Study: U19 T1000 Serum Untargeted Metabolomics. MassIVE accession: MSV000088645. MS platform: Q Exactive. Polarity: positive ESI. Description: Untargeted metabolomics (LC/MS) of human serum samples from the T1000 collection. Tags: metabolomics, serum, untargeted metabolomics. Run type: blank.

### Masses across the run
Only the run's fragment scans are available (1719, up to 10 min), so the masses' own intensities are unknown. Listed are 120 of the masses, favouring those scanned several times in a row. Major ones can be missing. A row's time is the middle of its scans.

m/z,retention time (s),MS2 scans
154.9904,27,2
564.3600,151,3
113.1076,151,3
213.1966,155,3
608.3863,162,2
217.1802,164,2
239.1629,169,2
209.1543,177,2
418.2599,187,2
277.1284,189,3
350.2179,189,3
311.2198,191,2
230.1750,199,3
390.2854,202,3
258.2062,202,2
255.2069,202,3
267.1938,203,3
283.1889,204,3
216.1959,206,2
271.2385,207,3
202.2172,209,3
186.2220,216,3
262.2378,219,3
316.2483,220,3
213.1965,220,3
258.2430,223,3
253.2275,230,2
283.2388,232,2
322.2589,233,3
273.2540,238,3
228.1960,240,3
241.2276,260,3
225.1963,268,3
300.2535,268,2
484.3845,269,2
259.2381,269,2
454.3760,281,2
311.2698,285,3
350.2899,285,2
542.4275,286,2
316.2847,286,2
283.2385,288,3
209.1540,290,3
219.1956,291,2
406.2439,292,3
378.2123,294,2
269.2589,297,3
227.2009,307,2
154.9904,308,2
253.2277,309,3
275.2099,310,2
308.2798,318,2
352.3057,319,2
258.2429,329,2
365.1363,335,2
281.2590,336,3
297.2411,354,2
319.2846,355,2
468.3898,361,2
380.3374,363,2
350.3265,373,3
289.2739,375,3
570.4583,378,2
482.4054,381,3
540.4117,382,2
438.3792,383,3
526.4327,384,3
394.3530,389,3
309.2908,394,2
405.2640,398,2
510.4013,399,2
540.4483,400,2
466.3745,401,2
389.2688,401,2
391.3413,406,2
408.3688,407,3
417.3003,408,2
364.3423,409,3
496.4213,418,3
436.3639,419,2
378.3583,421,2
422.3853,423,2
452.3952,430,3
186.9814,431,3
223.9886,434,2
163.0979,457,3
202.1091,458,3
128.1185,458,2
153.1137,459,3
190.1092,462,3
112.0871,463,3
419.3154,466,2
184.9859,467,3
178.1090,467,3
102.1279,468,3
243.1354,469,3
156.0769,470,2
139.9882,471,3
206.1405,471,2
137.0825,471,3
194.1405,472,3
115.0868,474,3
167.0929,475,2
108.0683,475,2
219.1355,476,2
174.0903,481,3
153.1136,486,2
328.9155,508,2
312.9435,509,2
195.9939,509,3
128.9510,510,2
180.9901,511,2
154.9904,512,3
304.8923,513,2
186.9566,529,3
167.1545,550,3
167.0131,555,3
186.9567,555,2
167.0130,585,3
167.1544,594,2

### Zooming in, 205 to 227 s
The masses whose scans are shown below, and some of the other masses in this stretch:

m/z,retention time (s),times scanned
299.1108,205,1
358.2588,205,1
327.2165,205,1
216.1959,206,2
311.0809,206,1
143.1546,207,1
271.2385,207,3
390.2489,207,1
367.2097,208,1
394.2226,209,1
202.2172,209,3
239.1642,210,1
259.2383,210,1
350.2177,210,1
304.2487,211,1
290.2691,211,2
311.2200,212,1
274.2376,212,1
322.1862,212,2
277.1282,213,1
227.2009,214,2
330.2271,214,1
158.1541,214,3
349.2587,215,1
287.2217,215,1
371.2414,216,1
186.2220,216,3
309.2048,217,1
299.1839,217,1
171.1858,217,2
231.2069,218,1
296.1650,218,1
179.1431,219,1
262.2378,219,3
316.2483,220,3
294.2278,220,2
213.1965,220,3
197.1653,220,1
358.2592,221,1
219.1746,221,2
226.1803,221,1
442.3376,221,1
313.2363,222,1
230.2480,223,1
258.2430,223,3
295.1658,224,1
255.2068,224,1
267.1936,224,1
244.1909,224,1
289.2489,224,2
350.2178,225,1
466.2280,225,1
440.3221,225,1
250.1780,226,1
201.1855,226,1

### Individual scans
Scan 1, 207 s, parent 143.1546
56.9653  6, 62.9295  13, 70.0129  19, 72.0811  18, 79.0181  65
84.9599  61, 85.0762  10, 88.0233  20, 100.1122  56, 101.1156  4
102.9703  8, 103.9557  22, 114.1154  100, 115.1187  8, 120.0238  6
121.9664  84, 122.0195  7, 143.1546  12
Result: Likely formula C8H18N2 ([M+H]+, ion C8H19N2+). Some main peaks are unassigned, so the spectrum may be mixed.

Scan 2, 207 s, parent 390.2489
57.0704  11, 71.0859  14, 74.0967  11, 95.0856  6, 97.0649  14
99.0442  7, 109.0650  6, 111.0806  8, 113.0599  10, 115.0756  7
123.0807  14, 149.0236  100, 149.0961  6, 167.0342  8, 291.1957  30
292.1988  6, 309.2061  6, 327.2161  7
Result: Tentative composition C19H36NO7+.
Fragment ions: 327.2161 = C18H31O5+; 309.2061 = C18H29O4+; 291.1957 = C18H27O3+; 167.0342 = C8H7O4+; 149.0961 = C10H13O+; 149.0236 = C8H5O3+; 123.0807 = C8H11O+; 115.0756 = C6H11O2+; 113.0599 = C6H9O2+; 111.0806 = C7H11O+; 109.0650 = C7H9O+; 99.0442 = C5H7O2+; 97.0649 = C6H9O+; 95.0856 = C7H11+; 71.0859 = C5H11+; 57.0704 = C4H9+

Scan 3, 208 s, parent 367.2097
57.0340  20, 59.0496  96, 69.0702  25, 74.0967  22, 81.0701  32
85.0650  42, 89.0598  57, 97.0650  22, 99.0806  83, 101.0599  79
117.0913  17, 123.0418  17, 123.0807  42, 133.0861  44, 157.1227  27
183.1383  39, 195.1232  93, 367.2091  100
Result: Likely formula C18H32O6 ([M+Na]+, ion C18H32NaO6+).
Fragment ions: 367.2091 = C18H32NaO6+ (precursor); 195.1232 = C8H19O5+; 183.1383 = C11H19O2+; 157.1227 = C9H17O2+; 133.0861 = C6H13O3+; 123.0807 = C8H11O+; 123.0418 = C5H8NaO2+; 117.0913 = C6H13O2+; 101.0599 = C5H9O2+; 99.0806 = C6H11O+; 97.0650 = C6H9O+; 89.0598 = C4H9O2+; 85.0650 = C5H9O+; 81.0701 = C6H9+; 69.0702 = C5H9+; 59.0496 = C3H7O+; 57.0340 = C3H5O+

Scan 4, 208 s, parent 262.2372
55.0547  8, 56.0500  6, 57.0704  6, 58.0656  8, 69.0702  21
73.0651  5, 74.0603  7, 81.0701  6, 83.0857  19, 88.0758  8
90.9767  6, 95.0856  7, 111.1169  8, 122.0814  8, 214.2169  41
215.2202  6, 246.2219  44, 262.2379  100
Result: Tentative composition C14H32NO3+.
Fragment ions: 262.2379 = C14H32NO3+ (precursor); 214.2169 = C13H28NO+; 111.1169 = C8H15+; 95.0856 = C7H11+; 83.0857 = C6H11+; 81.0701 = C6H9+; 73.0651 = C4H9O+; 69.0702 = C5H9+; 57.0704 = C4H9+; 55.0547 = C4H7+

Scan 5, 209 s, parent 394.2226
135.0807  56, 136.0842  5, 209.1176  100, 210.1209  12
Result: Formula C21H28O6, ion [M+NH4]+. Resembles Bisphenol A bis(2,3-dihydroxypropyl) ether (CC(C)(c1ccc(OCC(O)CO)cc1)c1ccc(OCC(O)CO)cc1) but not peak for peak; possibly an isomer.
Fragment ions: 209.1176 = C12H17O3+; 135.0807 = C9H11O+

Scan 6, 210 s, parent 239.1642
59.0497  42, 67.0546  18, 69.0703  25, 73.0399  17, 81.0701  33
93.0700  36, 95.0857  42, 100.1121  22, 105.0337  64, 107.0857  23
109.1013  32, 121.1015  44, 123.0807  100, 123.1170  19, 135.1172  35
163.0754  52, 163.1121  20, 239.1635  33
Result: Tentative composition C14H23O3+.
Fragment ions: 239.1635 = C14H23O3+ (precursor); 163.1121 = C11H15O+; 135.1172 = C10H15+; 123.1170 = C9H15+; 123.0807 = C8H11O+; 121.1015 = C9H13+; 109.1013 = C8H13+; 107.0857 = C8H11+; 105.0337 = C7H5O+; 95.0857 = C7H11+; 93.0700 = C7H9+; 81.0701 = C6H9+; 69.0703 = C5H9+; 67.0546 = C5H7+; 59.0497 = C3H7O+
Candidates for C14H22O3 [M+H]+, with the chance of each: 2-[(3S,4R)-4-methyl-2-oxo-3-(3-oxobutyl)cyclohexyl]propanal, CC(=O)CCC1C(=O)C(C(C)C=O)CCC1C, p=10%; 2,6-dimethyl-2,6-bis(2-oxopropyl)cyclohexan-1-one, CC(=O)CC1(C)CCCC(C)(CC(C)=O)C1=O, p=6%; none of these, p=84%

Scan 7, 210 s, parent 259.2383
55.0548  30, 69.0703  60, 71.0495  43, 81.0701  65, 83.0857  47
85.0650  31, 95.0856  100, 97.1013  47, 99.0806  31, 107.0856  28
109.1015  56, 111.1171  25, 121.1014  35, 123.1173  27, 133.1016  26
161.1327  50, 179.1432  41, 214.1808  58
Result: Candidate ion formulas, none certain: C14H31N2O2+ 0.31. Mass differences fit C2H7N to 214.1808. Small ions: 123.1173 C9H15+, 111.1171 C8H15+, 109.1015 C8H13+, 99.0806 C6H11O+, 97.1013 C7H13+, 95.0856 C7H11+, 85.0650 C5H9O+, 83.0857 C6H11+, 81.0701 C6H9+, 71.0495 C4H7O+, 69.0703 C5H9+, 55.0548 C4H7+.

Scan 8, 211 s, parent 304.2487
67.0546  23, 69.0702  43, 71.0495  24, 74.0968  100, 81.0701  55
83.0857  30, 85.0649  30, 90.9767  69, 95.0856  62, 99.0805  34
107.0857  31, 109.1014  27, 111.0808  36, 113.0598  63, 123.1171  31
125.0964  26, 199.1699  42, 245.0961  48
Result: Tentative composition C16H34NO4+.
Fragment ions: 199.1699 = C12H23O2+; 125.0964 = C8H13O+; 123.1171 = C9H15+; 113.0598 = C6H9O2+; 111.0808 = C7H11O+; 109.1014 = C8H13+; 107.0857 = C8H11+; 99.0805 = C6H11O+; 95.0856 = C7H11+; 85.0649 = C5H9O+; 83.0857 = C6H11+; 81.0701 = C6H9+; 71.0495 = C4H7O+; 69.0702 = C5H9+; 67.0546 = C5H7+

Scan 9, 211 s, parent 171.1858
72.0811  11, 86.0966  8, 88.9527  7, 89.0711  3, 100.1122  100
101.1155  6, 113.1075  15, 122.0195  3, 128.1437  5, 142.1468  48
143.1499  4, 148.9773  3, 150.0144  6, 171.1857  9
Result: Likely formula C10H22N2 ([M+H]+, ion C10H23N2+).
Fragment ions: 171.1857 = C10H23N2+ (precursor); 128.1437 = C8H18N+; 113.1075 = C6H13N2+; 100.1122 = C6H14N+; 86.0966 = C5H12N+; 72.0811 = C4H10N+
Candidates for C10H22N2 [M+H]+, with the chance of each: N,N,N',N'-tetraethylethene-1,2-diamine, CCN(C=CN(CC)CC)CC, p=17%; none of these, p=83%

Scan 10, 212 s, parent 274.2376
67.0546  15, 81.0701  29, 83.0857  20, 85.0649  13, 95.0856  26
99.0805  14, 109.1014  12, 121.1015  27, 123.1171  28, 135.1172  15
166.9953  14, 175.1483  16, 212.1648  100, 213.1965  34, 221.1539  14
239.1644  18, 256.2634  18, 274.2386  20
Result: Tentative composition C15H32NO3+.
Fragment ions: 274.2386 = C15H32NO3+ (precursor); 212.1648 = C12H22NO2+; 175.1483 = C13H19+; 135.1172 = C10H15+; 123.1171 = C9H15+; 121.1015 = C9H13+; 109.1014 = C8H13+; 99.0805 = C6H11O+; 95.0856 = C7H11+; 85.0649 = C5H9O+; 83.0857 = C6H11+; 81.0701 = C6H9+; 67.0546 = C5H7+

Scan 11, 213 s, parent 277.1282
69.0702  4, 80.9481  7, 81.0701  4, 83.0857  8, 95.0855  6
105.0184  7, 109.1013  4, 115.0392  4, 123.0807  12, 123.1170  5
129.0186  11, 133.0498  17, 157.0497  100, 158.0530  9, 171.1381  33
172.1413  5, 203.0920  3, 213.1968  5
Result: Likely Triethyl citrate, CCOC(=O)CC(O)(CC(=O)OCC)C(=O)OCC (C12H20O7, [M+H]+).
Fragment ions: 171.1381 = C10H19O2+; 157.0497 = C7H9O4+; 133.0498 = C5H9O4+; 129.0186 = C5H5O4+; 123.1170 = C9H15+; 123.0807 = C8H11O+; 109.1013 = C8H13+; 105.0184 = C3H5O4+; 95.0855 = C7H11+; 83.0857 = C6H11+; 69.0702 = C5H9+
Candidates for C12H20O7 [M+H]+, with the chance of each: Triethyl citrate, CCOC(=O)CC(O)(CC(=O)OCC)C(=O)OCC, p=72%; CCOC(=O)C1OC(C)(OCC)OC1C(=O)OCC, p=5%; 2,5-diethoxy-3-ethoxycarbonyl-5-oxopentanoic acid, CCOC(=O)CC(C(=O)OCC)C(OCC)C(=O)O, p=3%; triethyl 1-hydroxypropane-1,2,3-tricarboxylate, CCOC(=O)CC(C(=O)OCC)C(O)C(=O)OCC, p=3%; none of these, p=17%

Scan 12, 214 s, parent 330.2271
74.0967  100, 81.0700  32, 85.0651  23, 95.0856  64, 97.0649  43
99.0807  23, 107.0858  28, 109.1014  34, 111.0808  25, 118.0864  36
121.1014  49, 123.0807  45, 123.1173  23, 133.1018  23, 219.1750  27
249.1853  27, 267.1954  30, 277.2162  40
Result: Tentative composition C17H32NO5+.
Fragment ions: 267.1954 = C16H27O3+; 249.1853 = C16H25O2+; 219.1750 = C15H23O+; 133.1018 = C10H13+; 123.1173 = C9H15+; 123.0807 = C8H11O+; 121.1014 = C9H13+; 118.0864 = C5H12NO2+; 111.0808 = C7H11O+; 109.1014 = C8H13+; 107.0858 = C8H11+; 99.0807 = C6H11O+; 97.0649 = C6H9O+; 95.0856 = C7H11+; 85.0651 = C5H9O+; 81.0700 = C6H9+; 74.0967 = C4H12N+
Candidates for C17H28O5 [M+NH4]+, with the chance of each: Dihydrobotrydial, CC(=O)OC1CC(C)C2C(O)OCC3(C)CC(C)(C)C1C23O, p=14%; none of these, p=86%

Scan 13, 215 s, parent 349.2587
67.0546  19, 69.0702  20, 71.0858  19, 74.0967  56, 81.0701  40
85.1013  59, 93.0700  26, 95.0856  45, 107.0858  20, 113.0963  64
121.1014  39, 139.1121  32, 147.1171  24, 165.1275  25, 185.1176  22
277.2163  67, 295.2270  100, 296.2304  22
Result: Likely formula C18H36O6 ([M+H]+, ion C18H37O6+).
Fragment ions: 295.2270 = C18H31O3+; 277.2163 = C18H29O2+; 185.1176 = C10H17O3+; 165.1275 = C11H17O+; 147.1171 = C11H15+; 139.1121 = C9H15O+; 121.1014 = C9H13+; 113.0963 = C7H13O+; 107.0858 = C8H11+; 95.0856 = C7H11+; 93.0700 = C7H9+; 85.1013 = C6H13+; 81.0701 = C6H9+; 71.0858 = C5H11+; 69.0702 = C5H9+; 67.0546 = C5H7+
Candidates for C18H36O6 [M+H]+, with the chance of each: 9,10,12,13-Tetrahydroxyoctadecanoic acid, CCCCCC(O)C(O)CC(O)C(O)CCCCCCCC(=O)O, p=34%; Tetrasclerol E, CCCC(O)C(O)CCC(O)C(O)CCCCCCCCC(=O)O, p=6%; none of these, p=60%

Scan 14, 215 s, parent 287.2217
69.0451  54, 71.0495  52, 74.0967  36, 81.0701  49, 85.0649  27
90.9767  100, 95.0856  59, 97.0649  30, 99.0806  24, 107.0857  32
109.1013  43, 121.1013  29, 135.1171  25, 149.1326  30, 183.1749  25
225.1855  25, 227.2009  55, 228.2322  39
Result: Likely formula C16H30O4 ([M+H]+, ion C16H31O4+).
Fragment ions: 227.2009 = C14H27O2+; 225.1855 = C14H25O2+; 183.1749 = C12H23O+; 149.1326 = C11H17+; 135.1171 = C10H15+; 121.1013 = C9H13+; 109.1013 = C8H13+; 107.0857 = C8H11+; 99.0806 = C6H11O+; 97.0649 = C6H9O+; 95.0856 = C7H11+; 85.0649 = C5H9O+; 81.0701 = C6H9+; 71.0495 = C4H7O+

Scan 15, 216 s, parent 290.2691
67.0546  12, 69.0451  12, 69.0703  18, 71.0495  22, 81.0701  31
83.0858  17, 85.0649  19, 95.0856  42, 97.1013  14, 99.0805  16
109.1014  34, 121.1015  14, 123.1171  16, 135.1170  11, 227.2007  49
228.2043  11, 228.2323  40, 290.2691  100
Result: Level 4: C16H36NO3+.
Fragment ions: 290.2691 = C16H36NO3+ (precursor); 228.2323 = C14H30NO+; 227.2007 = C14H27O2+; 135.1170 = C10H15+; 123.1171 = C9H15+; 121.1015 = C9H13+; 109.1014 = C8H13+; 99.0805 = C6H11O+; 97.1013 = C7H13+; 95.0856 = C7H11+; 85.0649 = C5H9O+; 83.0858 = C6H11+; 81.0701 = C6H9+; 71.0495 = C4H7O+; 69.0703 = C5H9+; 67.0546 = C5H7+

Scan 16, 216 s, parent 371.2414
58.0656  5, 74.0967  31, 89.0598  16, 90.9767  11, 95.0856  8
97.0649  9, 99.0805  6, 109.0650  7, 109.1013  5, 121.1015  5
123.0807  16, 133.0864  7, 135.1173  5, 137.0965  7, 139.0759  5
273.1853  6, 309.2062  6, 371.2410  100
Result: Comes out with scan 13, and the two masses fit one molecule, C18H36O6, as [M+H]+ there and [M+Na]+ here. That would make the ion C18H36NaO6+.
Fragment ions: 371.2410 = C18H36NaO6+ (precursor); 139.0759 = C8H11O2+; 137.0965 = C9H13O+; 135.1173 = C10H15+; 133.0864 = C6H13O3+; 123.0807 = C8H11O+; 121.1015 = C9H13+; 109.1013 = C8H13+; 109.0650 = C7H9O+; 99.0805 = C6H11O+; 97.0649 = C6H9O+; 95.0856 = C7H11+; 89.0598 = C4H9O2+

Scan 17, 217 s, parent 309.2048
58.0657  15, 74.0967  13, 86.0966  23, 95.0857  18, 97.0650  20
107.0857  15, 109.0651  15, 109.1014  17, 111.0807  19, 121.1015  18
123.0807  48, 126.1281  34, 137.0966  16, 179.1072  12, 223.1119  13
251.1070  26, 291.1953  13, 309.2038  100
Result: Elutes with scan 14, and together they fit one molecule, C16H30O4, as [M+H]+ there and [M+Na]+ here. Going by this scan only: Mass differences fit H2O to 291.1953. Small ions: 137.0966 C9H13O+, 126.1281 C8H16N+, 123.0807 C8H11O+, 121.1015 C9H13+, 111.0807 C7H11O+, 109.1014 C8H13+, 109.0651 C7H9O+, 107.0857 C8H11+, 97.0650 C6H9O+, 95.0857 C7H11+, 86.0966 C5H12N+, 74.0967 C4H12N+, 58.0657 C3H8N+.

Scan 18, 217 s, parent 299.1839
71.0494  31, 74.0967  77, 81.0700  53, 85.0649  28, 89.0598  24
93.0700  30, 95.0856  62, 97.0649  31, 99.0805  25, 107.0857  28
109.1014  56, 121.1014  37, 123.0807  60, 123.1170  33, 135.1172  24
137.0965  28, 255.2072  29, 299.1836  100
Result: Small ions: 137.0965 C9H13O+, 135.1172 C10H15+, 123.1170 C9H15+, 123.0807 C8H11O+, 121.1014 C9H13+, 109.1014 C8H13+, 107.0857 C8H11+, 97.0649 C6H9O+, 95.0856 C7H11+, 93.0700 C7H9+, 89.0598 C4H9O2+, 85.0649 C5H9O+, 81.0700 C6H9+, 74.0967 C4H12N+, 71.0494 C4H7O+.

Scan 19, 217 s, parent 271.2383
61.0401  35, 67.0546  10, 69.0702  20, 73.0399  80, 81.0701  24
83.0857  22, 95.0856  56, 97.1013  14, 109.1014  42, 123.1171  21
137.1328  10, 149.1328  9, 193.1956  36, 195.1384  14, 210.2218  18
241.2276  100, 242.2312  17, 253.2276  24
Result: Formula only (level 4): C15H30N2O2, [M+H]+.
Fragment ions: 253.2276 = C15H29N2O+; 241.2276 = C14H29N2O+; 210.2218 = C14H28N+; 193.1956 = C14H25+; 149.1328 = C11H17+; 137.1328 = C10H17+; 123.1171 = C9H15+; 109.1014 = C8H13+; 97.1013 = C7H13+; 95.0856 = C7H11+; 83.0857 = C6H11+; 81.0701 = C6H9+; 73.0399 = C2H5N2O+; 69.0702 = C5H9+; 67.0546 = C5H7+

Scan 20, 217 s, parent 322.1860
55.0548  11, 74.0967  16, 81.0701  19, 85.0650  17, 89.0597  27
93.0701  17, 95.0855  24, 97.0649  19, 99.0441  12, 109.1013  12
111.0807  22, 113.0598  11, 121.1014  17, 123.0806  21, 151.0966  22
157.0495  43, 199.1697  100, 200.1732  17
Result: Likely formula C14H24O7 ([M+NH4]+, ion C14H28NO7+).
Fragment ions: 199.1697 = C12H23O2+; 157.0495 = C7H9O4+; 151.0966 = C6H15O4+; 123.0806 = C8H11O+; 121.1014 = C9H13+; 113.0598 = C6H9O2+; 111.0807 = C7H11O+; 109.1013 = C8H13+; 99.0441 = C5H7O2+; 97.0649 = C6H9O+; 95.0855 = C7H11+; 93.0701 = C7H9+; 89.0597 = C4H9O2+; 85.0650 = C5H9O+; 81.0701 = C6H9+; 55.0548 = C4H7+

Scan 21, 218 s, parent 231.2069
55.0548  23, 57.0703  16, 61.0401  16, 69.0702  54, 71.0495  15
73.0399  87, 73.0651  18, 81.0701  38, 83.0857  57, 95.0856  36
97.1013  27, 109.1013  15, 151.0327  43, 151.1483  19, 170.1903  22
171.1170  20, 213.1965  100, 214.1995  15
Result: Likely formula C12H26N2O2 ([M+H]+, ion C12H27N2O2+).
Fragment ions: 213.1965 = C12H25N2O+; 170.1903 = C11H24N+; 151.1483 = C11H19+; 109.1013 = C8H13+; 97.1013 = C7H13+; 95.0856 = C7H11+; 83.0857 = C6H11+; 81.0701 = C6H9+; 73.0651 = C4H9O+; 73.0399 = C2H5N2O+; 71.0495 = C4H7O+; 69.0702 = C5H9+; 57.0703 = C4H9+; 55.0548 = C4H7+

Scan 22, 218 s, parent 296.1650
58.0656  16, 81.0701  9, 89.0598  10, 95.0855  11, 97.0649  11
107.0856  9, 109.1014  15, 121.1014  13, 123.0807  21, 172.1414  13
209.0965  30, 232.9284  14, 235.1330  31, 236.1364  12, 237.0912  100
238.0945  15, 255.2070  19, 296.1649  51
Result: Composition C19H22NO2+; not identified further.
Fragment ions: 296.1649 = C19H22NO2+ (precursor); 237.0912 = C16H13O2+; 209.0965 = C15H13O+; 123.0807 = C8H11O+; 121.1014 = C9H13+; 109.1014 = C8H13+; 107.0856 = C8H11+; 97.0649 = C6H9O+; 95.0855 = C7H11+; 81.0701 = C6H9+; 58.0656 = C3H8N+

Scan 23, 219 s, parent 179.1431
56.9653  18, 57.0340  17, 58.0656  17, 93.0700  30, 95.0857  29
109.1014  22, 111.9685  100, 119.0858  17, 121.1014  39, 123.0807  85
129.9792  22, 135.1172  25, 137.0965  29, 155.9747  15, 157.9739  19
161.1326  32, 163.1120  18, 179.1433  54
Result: Likely formula C12H18O ([M+H]+, ion C12H19O+).
Fragment ions: 179.1433 = C12H19O+ (precursor); 163.1120 = C11H15O+; 161.1326 = C12H17+; 137.0965 = C9H13O+; 135.1172 = C10H15+; 123.0807 = C8H11O+; 121.1014 = C9H13+; 119.0858 = C9H11+; 109.1014 = C8H13+; 95.0857 = C7H11+; 93.0700 = C7H9+; 57.0340 = C3H5O+

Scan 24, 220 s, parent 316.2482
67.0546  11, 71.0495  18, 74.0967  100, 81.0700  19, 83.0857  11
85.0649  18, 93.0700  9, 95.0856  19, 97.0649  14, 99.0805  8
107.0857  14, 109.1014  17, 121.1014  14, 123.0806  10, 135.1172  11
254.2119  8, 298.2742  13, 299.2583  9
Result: Tentative composition C17H34NO4+.
Fragment ions: 254.2119 = C15H28NO2+; 135.1172 = C10H15+; 123.0806 = C8H11O+; 121.1014 = C9H13+; 109.1014 = C8H13+; 107.0857 = C8H11+; 99.0805 = C6H11O+; 97.0649 = C6H9O+; 95.0856 = C7H11+; 93.0700 = C7H9+; 85.0649 = C5H9O+; 83.0857 = C6H11+; 81.0700 = C6H9+; 71.0495 = C4H7O+; 67.0546 = C5H7+

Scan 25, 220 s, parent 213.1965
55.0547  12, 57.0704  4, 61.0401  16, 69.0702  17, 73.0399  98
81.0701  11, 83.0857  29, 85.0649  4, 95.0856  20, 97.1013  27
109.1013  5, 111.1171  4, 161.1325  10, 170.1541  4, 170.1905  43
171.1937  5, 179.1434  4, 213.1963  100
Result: Elutes with scan 21, and together they fit one molecule, C12H26N2O2, as [M+H]+ there and [M+H-H2O]+ here. The ion is then C12H25N2O+.
Fragment ions: 213.1963 = C12H25N2O+ (precursor); 170.1905 = C11H24N+; 170.1541 = C10H20NO+; 111.1171 = C8H15+; 109.1013 = C8H13+; 97.1013 = C7H13+; 95.0856 = C7H11+; 85.0649 = C5H9O+; 83.0857 = C6H11+; 81.0701 = C6H9+; 73.0399 = C2H5N2O+; 69.0702 = C5H9+; 57.0704 = C4H9+; 55.0547 = C4H7+

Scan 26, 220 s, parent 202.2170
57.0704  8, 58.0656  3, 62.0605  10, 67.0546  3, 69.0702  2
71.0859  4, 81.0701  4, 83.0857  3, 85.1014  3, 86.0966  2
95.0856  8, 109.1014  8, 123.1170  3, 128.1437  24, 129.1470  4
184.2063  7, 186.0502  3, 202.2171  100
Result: Likely formula C12H27NO ([M+H]+, ion C12H28NO+).
Fragment ions: 202.2171 = C12H28NO+ (precursor); 184.2063 = C12H26N+; 128.1437 = C8H18N+; 109.1014 = C8H13+; 95.0856 = C7H11+; 86.0966 = C5H12N+; 85.1014 = C6H13+; 83.0857 = C6H11+; 81.0701 = C6H9+; 71.0859 = C5H11+; 69.0702 = C5H9+; 67.0546 = C5H7+; 62.0605 = C2H8NO+; 58.0656 = C3H8N+; 57.0704 = C4H9+

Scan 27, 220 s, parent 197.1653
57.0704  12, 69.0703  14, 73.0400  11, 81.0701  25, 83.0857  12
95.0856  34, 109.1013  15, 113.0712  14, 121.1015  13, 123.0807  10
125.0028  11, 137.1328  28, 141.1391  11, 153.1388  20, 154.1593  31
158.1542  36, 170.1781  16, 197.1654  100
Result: Tentative composition C11H21N2O+. This scan alone may not settle the call.
Fragment ions: 197.1654 = C11H21N2O+ (precursor); 158.1542 = C9H20NO+; 154.1593 = C10H20N+; 153.1388 = C9H17N2+; 141.1391 = C8H17N2+; 137.1328 = C10H17+; 123.0807 = C8H11O+; 121.1015 = C9H13+; 113.0712 = C5H9N2O+; 109.1013 = C8H13+; 95.0856 = C7H11+; 83.0857 = C6H11+; 81.0701 = C6H9+; 73.0400 = C2H5N2O+; 69.0703 = C5H9+; 57.0704 = C4H9+

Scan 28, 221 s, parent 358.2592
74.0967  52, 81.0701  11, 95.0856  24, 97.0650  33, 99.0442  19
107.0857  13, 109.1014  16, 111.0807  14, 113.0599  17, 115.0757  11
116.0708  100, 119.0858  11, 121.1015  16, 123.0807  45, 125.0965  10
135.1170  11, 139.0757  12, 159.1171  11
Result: Tentative composition C19H36NO5+.
Fragment ions: 159.1171 = C12H15+; 139.0757 = C8H11O2+; 135.1170 = C10H15+; 125.0965 = C8H13O+; 123.0807 = C8H11O+; 121.1015 = C9H13+; 119.0858 = C9H11+; 116.0708 = C5H10NO2+; 115.0757 = C6H11O2+; 113.0599 = C6H9O2+; 111.0807 = C7H11O+; 109.1014 = C8H13+; 107.0857 = C8H11+; 99.0442 = C5H7O2+; 97.0650 = C6H9O+; 95.0856 = C7H11+; 81.0701 = C6H9+; 74.0967 = C4H12N+

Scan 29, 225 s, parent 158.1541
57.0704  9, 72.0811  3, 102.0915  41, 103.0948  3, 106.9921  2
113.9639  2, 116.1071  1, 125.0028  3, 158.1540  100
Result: Composition C9H20NO+; not identified further.
Fragment ions: 158.1540 = C9H20NO+ (precursor); 102.0915 = C5H12NO+; 72.0811 = C4H10N+; 57.0704 = C4H9+

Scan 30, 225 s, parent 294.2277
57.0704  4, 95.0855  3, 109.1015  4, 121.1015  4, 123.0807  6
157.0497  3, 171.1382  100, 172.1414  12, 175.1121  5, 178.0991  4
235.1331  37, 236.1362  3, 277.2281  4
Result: Composition C14H32NO5+; not identified further. Some main peaks are unassigned, so the spectrum may be mixed.

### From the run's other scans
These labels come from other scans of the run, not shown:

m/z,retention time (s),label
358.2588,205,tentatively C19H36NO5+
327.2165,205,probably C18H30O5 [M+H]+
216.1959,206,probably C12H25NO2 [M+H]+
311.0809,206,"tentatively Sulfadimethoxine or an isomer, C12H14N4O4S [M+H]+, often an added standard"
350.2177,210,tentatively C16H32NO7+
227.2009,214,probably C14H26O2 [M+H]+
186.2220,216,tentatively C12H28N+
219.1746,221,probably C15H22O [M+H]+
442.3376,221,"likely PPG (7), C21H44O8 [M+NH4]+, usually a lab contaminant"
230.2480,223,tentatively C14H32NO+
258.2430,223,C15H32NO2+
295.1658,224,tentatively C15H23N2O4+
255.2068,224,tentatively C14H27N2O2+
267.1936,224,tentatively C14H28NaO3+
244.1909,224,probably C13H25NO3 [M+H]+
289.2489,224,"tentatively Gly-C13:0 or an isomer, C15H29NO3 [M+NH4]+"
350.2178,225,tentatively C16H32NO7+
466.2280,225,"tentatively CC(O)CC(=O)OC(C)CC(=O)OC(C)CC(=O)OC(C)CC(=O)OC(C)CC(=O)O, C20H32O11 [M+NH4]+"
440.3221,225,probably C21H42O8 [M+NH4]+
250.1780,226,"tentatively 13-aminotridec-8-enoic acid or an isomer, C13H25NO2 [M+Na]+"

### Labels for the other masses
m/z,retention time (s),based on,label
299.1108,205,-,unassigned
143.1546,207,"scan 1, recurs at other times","probably C8H18N2 [M+H]+ (the spectrum may be mixed) (perhaps background, or a peak's tail)"
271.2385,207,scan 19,probably C15H30N2O2 [M+H]+
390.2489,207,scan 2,tentatively C19H36NO7+
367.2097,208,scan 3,probably C18H32O6 [M+Na]+
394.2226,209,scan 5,"tentatively Bisphenol A bis(2,3-dihydroxypropyl) ether or an isomer, C21H28O6 [M+NH4]+, usually a lab contaminant"
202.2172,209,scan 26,probably C12H27NO [M+H]+
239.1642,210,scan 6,tentatively C14H23O3+
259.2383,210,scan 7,unassigned
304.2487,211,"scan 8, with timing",probably [M+NH4]+ of the molecule that gives 287.2217 (C16H30O4)
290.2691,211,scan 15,C16H36NO3+
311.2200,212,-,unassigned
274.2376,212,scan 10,tentatively C15H32NO3+
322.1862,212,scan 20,probably C14H24O7 [M+NH4]+
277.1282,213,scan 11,"likely Triethyl citrate, C12H20O7 [M+H]+, usually a lab contaminant"
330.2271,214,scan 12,tentatively C17H32NO5+
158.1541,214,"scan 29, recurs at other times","C9H20NO+ (perhaps background, or a peak's tail)"
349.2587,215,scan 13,probably C18H36O6 [M+H]+
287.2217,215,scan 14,probably C16H30O4 [M+H]+
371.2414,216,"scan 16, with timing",probably [M+Na]+ of the molecule that gives 349.2587 (C18H36O6)
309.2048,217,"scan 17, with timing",probably [M+Na]+ of the molecule that gives 287.2217 (C16H30O4)
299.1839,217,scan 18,unassigned
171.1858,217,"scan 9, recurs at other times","probably C10H22N2 [M+H]+ (perhaps background, or a peak's tail)"
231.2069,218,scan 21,probably C12H26N2O2 [M+H]+
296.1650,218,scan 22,C19H22NO2+
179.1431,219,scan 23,probably C12H18O [M+H]+
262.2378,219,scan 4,tentatively C14H32NO3+
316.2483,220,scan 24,tentatively C17H34NO4+
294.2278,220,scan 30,probably C14H32NO5+ (the spectrum may be mixed)
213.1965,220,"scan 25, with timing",probably [M+H-H2O]+ of the molecule that gives 231.2069 (C12H26N2O2)
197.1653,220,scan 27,tentatively C11H21N2O+
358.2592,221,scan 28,tentatively C19H36NO5+
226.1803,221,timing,probably [M+H-H2O]+ of the molecule that gives 244.1909 (C13H25NO3)
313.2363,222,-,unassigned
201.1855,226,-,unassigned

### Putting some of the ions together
- At 215 s, 2 masses probably come from one molecule, C18H36O6: 349.2587 [M+H]+ and 371.2414 [M+Na]+.
- At 215 s, 3 masses probably come from one molecule, C16H30O4: 287.2217 [M+H]+, 309.2048 [M+Na]+ and 304.2487 [M+NH4]+.
- At 218 s, 2 masses probably come from one molecule, C12H26N2O2: 231.2069 [M+H]+ and 213.1965 [M+H-H2O]+.
- At 224 s, 2 masses probably come from one molecule, C13H25NO3: 244.1909 [M+H]+ and 226.1803 [M+H-H2O]+.